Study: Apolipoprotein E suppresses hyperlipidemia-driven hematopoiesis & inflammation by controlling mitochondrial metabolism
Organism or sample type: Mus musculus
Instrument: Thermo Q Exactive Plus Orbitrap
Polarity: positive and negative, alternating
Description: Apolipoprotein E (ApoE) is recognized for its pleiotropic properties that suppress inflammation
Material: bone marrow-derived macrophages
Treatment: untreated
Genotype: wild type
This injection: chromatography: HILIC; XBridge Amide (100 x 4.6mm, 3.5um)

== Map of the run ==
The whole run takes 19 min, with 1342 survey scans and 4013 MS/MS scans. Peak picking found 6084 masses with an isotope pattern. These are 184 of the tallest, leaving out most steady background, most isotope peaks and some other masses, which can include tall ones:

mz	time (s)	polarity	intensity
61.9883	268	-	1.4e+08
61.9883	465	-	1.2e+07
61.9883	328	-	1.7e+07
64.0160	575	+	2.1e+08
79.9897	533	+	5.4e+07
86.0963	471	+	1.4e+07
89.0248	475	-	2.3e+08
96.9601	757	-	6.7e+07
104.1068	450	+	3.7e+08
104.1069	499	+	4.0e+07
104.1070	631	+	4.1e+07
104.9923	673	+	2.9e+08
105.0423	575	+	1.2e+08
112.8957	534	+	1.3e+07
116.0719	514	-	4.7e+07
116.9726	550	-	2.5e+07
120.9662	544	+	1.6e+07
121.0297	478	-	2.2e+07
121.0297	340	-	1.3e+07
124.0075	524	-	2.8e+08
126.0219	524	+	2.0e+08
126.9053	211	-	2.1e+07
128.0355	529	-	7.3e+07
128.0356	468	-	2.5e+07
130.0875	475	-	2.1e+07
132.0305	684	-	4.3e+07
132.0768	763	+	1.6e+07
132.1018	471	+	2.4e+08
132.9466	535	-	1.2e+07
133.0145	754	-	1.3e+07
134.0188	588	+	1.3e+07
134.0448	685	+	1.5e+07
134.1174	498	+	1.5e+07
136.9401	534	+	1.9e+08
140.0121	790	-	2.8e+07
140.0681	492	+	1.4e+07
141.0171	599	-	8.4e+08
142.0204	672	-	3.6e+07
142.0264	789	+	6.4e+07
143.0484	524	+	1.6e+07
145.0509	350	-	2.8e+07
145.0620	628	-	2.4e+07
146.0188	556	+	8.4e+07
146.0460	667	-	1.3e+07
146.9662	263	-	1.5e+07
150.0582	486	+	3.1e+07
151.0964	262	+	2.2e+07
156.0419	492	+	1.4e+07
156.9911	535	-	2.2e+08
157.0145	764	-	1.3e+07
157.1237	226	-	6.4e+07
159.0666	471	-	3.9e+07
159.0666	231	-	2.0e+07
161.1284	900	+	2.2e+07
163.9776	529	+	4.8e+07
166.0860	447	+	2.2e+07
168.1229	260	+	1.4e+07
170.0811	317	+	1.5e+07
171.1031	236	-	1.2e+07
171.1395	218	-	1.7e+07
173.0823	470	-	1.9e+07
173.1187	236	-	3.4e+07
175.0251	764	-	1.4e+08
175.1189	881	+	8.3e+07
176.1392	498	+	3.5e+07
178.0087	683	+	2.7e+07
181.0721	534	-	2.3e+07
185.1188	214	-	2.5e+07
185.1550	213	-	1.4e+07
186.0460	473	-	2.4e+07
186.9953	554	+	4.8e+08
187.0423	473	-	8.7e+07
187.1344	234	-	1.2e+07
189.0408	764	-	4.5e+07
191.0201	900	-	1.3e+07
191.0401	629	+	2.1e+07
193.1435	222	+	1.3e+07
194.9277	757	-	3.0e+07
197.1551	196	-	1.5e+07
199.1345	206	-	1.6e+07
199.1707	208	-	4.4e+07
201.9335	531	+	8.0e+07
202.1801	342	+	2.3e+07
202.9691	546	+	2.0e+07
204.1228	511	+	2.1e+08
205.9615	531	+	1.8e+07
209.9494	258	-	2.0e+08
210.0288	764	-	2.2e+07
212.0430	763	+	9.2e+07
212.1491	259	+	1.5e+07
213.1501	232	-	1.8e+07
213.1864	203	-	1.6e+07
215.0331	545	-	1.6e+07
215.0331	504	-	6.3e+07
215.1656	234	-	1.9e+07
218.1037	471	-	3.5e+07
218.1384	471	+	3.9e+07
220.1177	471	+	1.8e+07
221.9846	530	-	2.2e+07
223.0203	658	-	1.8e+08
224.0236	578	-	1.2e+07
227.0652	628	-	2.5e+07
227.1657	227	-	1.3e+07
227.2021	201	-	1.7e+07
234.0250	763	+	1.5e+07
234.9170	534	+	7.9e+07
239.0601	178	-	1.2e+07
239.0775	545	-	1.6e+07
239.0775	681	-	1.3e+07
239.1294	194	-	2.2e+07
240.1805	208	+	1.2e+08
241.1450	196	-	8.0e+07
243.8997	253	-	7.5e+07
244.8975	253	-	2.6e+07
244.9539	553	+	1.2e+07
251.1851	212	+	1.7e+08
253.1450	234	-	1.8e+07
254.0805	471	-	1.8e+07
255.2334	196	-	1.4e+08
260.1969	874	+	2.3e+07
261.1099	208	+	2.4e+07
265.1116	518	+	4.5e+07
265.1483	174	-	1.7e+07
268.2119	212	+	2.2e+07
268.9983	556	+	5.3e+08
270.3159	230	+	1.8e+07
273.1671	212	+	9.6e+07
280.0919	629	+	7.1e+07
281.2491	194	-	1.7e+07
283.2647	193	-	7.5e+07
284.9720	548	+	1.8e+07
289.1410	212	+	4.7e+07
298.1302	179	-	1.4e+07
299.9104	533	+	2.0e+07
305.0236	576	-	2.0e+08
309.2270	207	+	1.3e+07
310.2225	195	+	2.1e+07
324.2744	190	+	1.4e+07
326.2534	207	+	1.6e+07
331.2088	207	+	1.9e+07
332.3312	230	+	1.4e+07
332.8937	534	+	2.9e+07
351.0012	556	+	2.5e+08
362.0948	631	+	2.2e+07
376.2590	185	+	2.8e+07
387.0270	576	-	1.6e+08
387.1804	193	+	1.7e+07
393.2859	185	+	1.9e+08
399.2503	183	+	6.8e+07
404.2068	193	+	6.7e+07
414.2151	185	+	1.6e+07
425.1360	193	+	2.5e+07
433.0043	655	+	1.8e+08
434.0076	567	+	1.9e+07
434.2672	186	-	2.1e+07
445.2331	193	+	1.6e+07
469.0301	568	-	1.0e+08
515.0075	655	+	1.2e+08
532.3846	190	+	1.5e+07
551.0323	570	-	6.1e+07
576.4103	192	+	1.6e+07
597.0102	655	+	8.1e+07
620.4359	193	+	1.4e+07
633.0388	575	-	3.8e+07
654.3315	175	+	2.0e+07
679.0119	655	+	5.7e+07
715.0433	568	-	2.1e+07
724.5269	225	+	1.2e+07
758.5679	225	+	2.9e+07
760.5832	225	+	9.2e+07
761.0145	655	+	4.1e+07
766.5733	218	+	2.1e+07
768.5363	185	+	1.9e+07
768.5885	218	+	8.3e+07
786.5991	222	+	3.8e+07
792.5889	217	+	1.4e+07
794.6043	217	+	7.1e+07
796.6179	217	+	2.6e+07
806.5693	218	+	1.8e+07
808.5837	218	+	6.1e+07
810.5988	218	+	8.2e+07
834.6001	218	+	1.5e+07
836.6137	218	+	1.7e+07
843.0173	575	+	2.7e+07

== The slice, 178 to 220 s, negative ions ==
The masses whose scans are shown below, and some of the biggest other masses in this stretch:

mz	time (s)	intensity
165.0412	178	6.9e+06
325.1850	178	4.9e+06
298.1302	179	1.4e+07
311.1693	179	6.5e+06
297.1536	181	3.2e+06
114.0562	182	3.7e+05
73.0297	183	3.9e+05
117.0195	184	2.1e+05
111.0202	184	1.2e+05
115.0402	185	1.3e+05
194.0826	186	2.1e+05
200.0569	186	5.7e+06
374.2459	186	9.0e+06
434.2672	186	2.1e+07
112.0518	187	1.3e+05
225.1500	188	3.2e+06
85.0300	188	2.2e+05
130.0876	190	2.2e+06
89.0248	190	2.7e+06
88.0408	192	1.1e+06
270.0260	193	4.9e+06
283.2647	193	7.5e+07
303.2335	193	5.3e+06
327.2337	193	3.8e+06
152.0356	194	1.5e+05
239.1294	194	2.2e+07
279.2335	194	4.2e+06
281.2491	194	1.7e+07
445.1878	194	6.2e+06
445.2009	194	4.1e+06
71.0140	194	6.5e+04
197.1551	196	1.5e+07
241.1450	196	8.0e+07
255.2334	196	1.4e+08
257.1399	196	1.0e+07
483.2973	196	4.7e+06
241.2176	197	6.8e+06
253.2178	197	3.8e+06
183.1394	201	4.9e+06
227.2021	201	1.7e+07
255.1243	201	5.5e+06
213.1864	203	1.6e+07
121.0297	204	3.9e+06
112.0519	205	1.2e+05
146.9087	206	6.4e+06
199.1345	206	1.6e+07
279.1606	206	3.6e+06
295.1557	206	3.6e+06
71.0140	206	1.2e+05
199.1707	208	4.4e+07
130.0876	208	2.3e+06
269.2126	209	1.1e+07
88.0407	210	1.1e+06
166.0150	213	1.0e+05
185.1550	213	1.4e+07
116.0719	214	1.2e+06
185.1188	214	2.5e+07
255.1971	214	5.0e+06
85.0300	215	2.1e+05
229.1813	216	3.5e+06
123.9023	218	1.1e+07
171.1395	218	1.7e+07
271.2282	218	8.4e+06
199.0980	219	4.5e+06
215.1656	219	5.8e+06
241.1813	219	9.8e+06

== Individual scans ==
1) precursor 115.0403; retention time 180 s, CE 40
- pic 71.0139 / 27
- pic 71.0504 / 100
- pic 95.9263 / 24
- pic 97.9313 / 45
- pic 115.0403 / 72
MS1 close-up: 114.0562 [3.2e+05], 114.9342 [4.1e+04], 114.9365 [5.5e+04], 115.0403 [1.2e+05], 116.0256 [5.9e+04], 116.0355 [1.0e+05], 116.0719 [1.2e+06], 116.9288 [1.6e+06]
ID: Composition C5H7O3-; not identified further. Confidence 1.00.
Fragment ions: m/z 115.0403 C5H7O3- precursor; m/z 71.0504 C4H7O- (CO2 lost); m/z 71.0139 C3H3O2- (C2H4O lost)

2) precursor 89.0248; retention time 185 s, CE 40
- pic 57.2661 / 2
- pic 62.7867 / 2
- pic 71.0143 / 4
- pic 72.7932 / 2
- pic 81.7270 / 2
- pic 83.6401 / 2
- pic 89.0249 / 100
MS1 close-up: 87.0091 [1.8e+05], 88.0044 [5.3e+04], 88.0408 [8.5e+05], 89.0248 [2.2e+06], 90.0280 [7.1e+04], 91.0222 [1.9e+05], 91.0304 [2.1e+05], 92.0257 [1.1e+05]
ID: Composition C3H5O3-; not identified further. A better scan would help confirm this.

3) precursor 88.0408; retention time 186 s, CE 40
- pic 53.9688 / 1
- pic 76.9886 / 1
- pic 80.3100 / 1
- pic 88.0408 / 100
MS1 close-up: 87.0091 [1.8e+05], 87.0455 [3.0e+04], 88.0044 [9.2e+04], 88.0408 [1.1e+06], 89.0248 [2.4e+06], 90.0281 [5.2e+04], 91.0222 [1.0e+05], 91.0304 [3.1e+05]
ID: Best ion formula, uncertain: C3H6NO2-. A better scan would help confirm this.

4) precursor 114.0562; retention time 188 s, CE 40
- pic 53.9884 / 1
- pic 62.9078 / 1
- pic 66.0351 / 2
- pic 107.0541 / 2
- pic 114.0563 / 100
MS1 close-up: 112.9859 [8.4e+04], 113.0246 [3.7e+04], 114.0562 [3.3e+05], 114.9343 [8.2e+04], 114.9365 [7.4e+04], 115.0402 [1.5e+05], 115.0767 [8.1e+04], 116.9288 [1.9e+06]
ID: Likely formula C5H9NO2 ([M-H]-, ion C5H8NO2-).

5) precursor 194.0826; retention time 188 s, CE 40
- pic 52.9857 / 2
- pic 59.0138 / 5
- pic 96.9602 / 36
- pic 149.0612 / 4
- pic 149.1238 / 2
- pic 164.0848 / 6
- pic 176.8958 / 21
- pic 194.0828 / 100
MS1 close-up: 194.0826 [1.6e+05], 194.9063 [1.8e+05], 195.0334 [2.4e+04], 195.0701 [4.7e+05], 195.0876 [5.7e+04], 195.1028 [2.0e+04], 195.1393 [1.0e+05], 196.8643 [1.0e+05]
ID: Neutral losses: CH3NO to 149.0612. By mass alone: 59.0138 C2H3O2-.

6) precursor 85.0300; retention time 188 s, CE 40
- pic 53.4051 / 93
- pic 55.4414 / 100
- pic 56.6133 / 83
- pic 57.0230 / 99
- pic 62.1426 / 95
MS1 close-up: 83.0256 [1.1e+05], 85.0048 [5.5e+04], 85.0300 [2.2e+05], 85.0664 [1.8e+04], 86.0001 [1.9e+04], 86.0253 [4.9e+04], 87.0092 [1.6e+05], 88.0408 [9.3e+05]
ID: Composition C4H5O2-; not identified further. Another ion of the same compound would help confirm this. Some main peaks are unassigned, so the spectrum may be mixed.

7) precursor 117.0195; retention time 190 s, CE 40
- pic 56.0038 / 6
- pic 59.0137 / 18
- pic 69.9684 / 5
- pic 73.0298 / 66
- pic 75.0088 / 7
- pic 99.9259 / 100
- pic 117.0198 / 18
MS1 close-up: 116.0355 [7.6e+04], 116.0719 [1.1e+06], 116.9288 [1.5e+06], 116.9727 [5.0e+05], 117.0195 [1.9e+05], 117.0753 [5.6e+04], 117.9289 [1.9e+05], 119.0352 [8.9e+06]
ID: Composition C4H5O4-; not identified further. The spectrum may be mixed.

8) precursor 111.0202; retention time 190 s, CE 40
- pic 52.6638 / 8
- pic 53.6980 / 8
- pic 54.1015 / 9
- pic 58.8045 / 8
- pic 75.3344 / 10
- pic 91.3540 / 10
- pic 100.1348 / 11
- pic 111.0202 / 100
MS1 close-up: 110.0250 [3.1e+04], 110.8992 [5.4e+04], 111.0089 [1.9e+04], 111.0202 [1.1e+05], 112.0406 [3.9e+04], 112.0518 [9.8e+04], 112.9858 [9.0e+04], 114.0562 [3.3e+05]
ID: Best ion formula, uncertain: C4H3N2O2-. A better scan would help confirm this.

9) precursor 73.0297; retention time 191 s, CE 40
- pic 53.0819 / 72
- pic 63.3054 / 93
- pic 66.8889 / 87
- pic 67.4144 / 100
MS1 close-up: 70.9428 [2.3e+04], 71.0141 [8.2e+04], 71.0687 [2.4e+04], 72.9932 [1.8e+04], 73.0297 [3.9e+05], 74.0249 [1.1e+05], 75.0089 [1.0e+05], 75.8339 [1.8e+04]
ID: Best ion formula, uncertain: C3H5O2-. May be an in-source fragment. Some main peaks are unassigned, so the spectrum may be mixed.

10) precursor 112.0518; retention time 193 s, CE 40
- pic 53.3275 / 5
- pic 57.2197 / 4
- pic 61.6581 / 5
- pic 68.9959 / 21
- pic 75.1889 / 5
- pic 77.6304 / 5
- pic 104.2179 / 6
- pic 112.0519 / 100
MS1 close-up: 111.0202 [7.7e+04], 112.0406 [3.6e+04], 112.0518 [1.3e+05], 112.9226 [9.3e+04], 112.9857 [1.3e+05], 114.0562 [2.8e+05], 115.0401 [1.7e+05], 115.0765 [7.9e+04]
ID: Composition C4H6N3O-; not identified further. A better scan would help confirm this.

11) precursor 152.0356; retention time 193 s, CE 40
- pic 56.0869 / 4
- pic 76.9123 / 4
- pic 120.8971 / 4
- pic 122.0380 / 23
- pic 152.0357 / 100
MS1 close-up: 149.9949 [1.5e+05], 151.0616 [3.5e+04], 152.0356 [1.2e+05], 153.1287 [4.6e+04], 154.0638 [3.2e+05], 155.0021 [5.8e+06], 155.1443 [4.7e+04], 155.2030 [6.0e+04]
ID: Likely formula C7H7NO3 ([M-H]-, ion C7H6NO3-).

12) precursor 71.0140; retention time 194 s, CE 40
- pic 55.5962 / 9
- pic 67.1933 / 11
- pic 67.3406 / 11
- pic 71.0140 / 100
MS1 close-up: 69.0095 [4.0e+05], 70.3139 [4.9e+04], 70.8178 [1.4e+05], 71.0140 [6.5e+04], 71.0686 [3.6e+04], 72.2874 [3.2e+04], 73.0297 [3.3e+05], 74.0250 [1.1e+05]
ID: Composition C3H3O2-; not identified further. A better scan would help confirm this. The spectrum may be mixed.

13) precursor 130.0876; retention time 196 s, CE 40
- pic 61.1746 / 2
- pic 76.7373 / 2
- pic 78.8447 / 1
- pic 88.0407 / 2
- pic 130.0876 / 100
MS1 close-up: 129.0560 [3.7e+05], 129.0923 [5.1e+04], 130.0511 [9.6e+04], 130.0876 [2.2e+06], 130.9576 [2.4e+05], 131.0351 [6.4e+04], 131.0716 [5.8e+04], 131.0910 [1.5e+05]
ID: Composition C6H12NO2-; not identified further. A better scan would help confirm this.

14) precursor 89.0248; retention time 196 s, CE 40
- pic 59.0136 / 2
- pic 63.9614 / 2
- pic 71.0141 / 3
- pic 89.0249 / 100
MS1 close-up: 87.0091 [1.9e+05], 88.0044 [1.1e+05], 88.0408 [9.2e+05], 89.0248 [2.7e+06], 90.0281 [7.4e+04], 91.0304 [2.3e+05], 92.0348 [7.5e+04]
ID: Likely formula C3H6O3 ([M-H]-, ion C3H5O3-). Confidence 0.88.
Fragment ions: m/z 89.0249 C3H5O3- precursor; m/z 71.0141 C3H3O2- (H2O lost); m/z 59.0136 C2H3O2- (CH2O lost)

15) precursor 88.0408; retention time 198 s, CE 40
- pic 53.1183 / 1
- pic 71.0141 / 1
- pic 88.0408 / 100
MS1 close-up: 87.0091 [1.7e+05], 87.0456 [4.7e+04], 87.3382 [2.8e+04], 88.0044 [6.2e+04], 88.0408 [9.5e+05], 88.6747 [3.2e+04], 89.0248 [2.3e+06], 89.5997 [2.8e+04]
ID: Likely formula C3H7NO2 ([M-H]-, ion C3H6NO2-). A better scan would help confirm this. Confidence 0.71.
Fragment ions: m/z 88.0408 C3H6NO2- precursor; m/z 71.0141 C3H3O2- (NH3 lost)
Ranked candidates for C3H7NO2 [M-H]-: beta-Alanine, NCCC(=O)O 22%; other 78%

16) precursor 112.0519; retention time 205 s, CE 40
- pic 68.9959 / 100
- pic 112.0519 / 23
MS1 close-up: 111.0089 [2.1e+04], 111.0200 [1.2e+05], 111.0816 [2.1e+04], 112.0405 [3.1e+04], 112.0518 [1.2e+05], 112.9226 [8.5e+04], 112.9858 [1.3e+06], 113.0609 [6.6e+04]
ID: Composition C4H6N3O-; not identified further. A better scan would help confirm this. Some main peaks are unassigned, so the spectrum may be mixed.

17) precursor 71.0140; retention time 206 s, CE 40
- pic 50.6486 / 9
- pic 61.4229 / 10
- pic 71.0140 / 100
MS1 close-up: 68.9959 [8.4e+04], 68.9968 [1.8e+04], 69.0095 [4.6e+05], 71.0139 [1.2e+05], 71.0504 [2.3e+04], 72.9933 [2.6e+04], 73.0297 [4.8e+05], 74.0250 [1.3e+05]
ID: Composition C3H3O2-; not identified further. A better scan would help confirm this.

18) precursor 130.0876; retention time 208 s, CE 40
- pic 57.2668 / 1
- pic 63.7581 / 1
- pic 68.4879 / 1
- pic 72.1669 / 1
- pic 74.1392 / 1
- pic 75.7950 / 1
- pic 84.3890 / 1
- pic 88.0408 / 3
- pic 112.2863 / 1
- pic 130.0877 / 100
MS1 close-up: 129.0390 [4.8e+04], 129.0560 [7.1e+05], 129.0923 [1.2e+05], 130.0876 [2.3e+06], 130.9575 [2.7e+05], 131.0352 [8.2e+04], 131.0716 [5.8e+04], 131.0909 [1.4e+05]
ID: Composition C6H12NO2-; not identified further. A better scan would help confirm this.

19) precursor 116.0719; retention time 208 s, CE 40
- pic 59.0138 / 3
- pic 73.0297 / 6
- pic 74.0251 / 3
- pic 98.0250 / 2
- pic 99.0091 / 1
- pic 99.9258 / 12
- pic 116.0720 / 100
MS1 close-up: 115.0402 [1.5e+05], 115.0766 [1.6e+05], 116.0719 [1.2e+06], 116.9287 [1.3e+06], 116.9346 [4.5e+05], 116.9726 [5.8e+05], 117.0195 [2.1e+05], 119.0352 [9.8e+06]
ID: Composition C5H10NO2-; not identified further.

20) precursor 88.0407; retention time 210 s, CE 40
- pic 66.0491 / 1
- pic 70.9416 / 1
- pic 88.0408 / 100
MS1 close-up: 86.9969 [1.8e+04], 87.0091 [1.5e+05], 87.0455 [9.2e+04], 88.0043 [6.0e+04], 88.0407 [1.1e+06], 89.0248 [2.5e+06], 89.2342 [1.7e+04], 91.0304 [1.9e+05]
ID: Best ion formula, uncertain: C3H6NO2-. A better scan would help confirm this.

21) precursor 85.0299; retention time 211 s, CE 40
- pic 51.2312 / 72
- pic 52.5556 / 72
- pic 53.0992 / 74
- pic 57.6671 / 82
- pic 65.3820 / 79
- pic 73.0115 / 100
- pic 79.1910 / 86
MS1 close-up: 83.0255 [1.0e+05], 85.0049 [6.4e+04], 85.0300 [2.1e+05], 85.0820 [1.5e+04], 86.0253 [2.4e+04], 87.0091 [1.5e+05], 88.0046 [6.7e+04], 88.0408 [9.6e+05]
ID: Composition C4H5O2-; not identified further. Another ion of the same compound would help confirm this. Some main peaks are unassigned, so the spectrum may be mixed.

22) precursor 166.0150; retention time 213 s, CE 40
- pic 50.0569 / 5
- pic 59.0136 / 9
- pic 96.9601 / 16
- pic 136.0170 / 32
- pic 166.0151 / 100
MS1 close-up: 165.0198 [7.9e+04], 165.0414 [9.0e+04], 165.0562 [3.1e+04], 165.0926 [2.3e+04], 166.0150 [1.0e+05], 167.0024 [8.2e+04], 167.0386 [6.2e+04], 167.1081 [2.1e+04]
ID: Likely formula C7H5NO4 ([M-H]-, ion C7H4NO4-).

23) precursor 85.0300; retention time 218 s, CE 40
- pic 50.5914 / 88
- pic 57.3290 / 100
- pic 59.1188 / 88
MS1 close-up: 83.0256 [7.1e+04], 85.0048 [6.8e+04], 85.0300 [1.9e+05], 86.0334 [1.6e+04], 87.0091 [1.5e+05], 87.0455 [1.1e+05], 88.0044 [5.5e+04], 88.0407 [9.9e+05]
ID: Composition C4H5O2-; not identified further. Another ion of the same compound would help confirm this. Some main peaks are unassigned, so the spectrum may be mixed.

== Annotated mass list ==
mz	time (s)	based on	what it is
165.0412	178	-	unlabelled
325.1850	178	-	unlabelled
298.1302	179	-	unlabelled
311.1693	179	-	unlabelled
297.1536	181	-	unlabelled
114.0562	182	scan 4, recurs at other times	probably C5H9NO2 [M-H]- (perhaps background, or a peak's tail)
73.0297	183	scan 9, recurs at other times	tentatively C3H5O2- (the spectrum may be mixed) (perhaps background, or a peak's tail)
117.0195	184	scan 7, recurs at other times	probably C4H5O4- (the spectrum may be mixed) (perhaps background, or a peak's tail)
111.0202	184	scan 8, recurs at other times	tentatively C4H3N2O2- (perhaps background, or a peak's tail)
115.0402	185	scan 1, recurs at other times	C5H7O3- (perhaps background, or a peak's tail)
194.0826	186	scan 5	unlabelled
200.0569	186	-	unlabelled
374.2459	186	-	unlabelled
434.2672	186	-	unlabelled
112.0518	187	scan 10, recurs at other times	probably C4H6N3O- (perhaps background, or a peak's tail)
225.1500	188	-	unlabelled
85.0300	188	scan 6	probably C4H5O2- (the spectrum may be mixed)
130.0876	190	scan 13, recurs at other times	probably C6H12NO2- (perhaps background, or a peak's tail)
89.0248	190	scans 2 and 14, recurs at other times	probably C3H6O3 [M-H]- (perhaps background, or a peak's tail)
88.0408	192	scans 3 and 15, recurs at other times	probably C3H7NO2 [M-H]- (perhaps background, or a peak's tail)
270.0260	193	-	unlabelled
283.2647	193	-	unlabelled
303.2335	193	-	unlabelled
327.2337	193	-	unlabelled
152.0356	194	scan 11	probably C7H7NO3 [M-H]-
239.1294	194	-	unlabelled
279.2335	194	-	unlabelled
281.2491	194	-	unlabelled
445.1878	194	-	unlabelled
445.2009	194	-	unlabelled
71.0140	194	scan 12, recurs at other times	probably C3H3O2- (the spectrum may be mixed) (perhaps background, or a peak's tail)
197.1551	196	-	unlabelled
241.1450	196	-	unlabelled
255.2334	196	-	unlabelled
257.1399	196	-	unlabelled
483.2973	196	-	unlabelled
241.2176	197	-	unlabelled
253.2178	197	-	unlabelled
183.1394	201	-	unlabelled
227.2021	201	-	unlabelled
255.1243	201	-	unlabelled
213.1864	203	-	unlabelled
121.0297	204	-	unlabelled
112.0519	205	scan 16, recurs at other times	probably C4H6N3O- (the spectrum may be mixed) (perhaps background, or a peak's tail)
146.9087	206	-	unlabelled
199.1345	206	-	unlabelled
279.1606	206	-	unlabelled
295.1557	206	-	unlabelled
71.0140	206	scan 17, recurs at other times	probably C3H3O2- (perhaps background, or a peak's tail)
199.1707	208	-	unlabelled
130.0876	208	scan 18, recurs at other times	probably C6H12NO2- (perhaps background, or a peak's tail)
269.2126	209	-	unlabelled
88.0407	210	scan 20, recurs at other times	tentatively C3H6NO2- (perhaps background, or a peak's tail)
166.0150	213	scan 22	probably C7H5NO4 [M-H]-
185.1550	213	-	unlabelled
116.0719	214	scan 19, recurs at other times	probably C5H10NO2- (perhaps background, or a peak's tail)
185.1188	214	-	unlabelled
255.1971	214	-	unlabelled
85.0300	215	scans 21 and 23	probably C4H5O2- (the spectrum may be mixed)
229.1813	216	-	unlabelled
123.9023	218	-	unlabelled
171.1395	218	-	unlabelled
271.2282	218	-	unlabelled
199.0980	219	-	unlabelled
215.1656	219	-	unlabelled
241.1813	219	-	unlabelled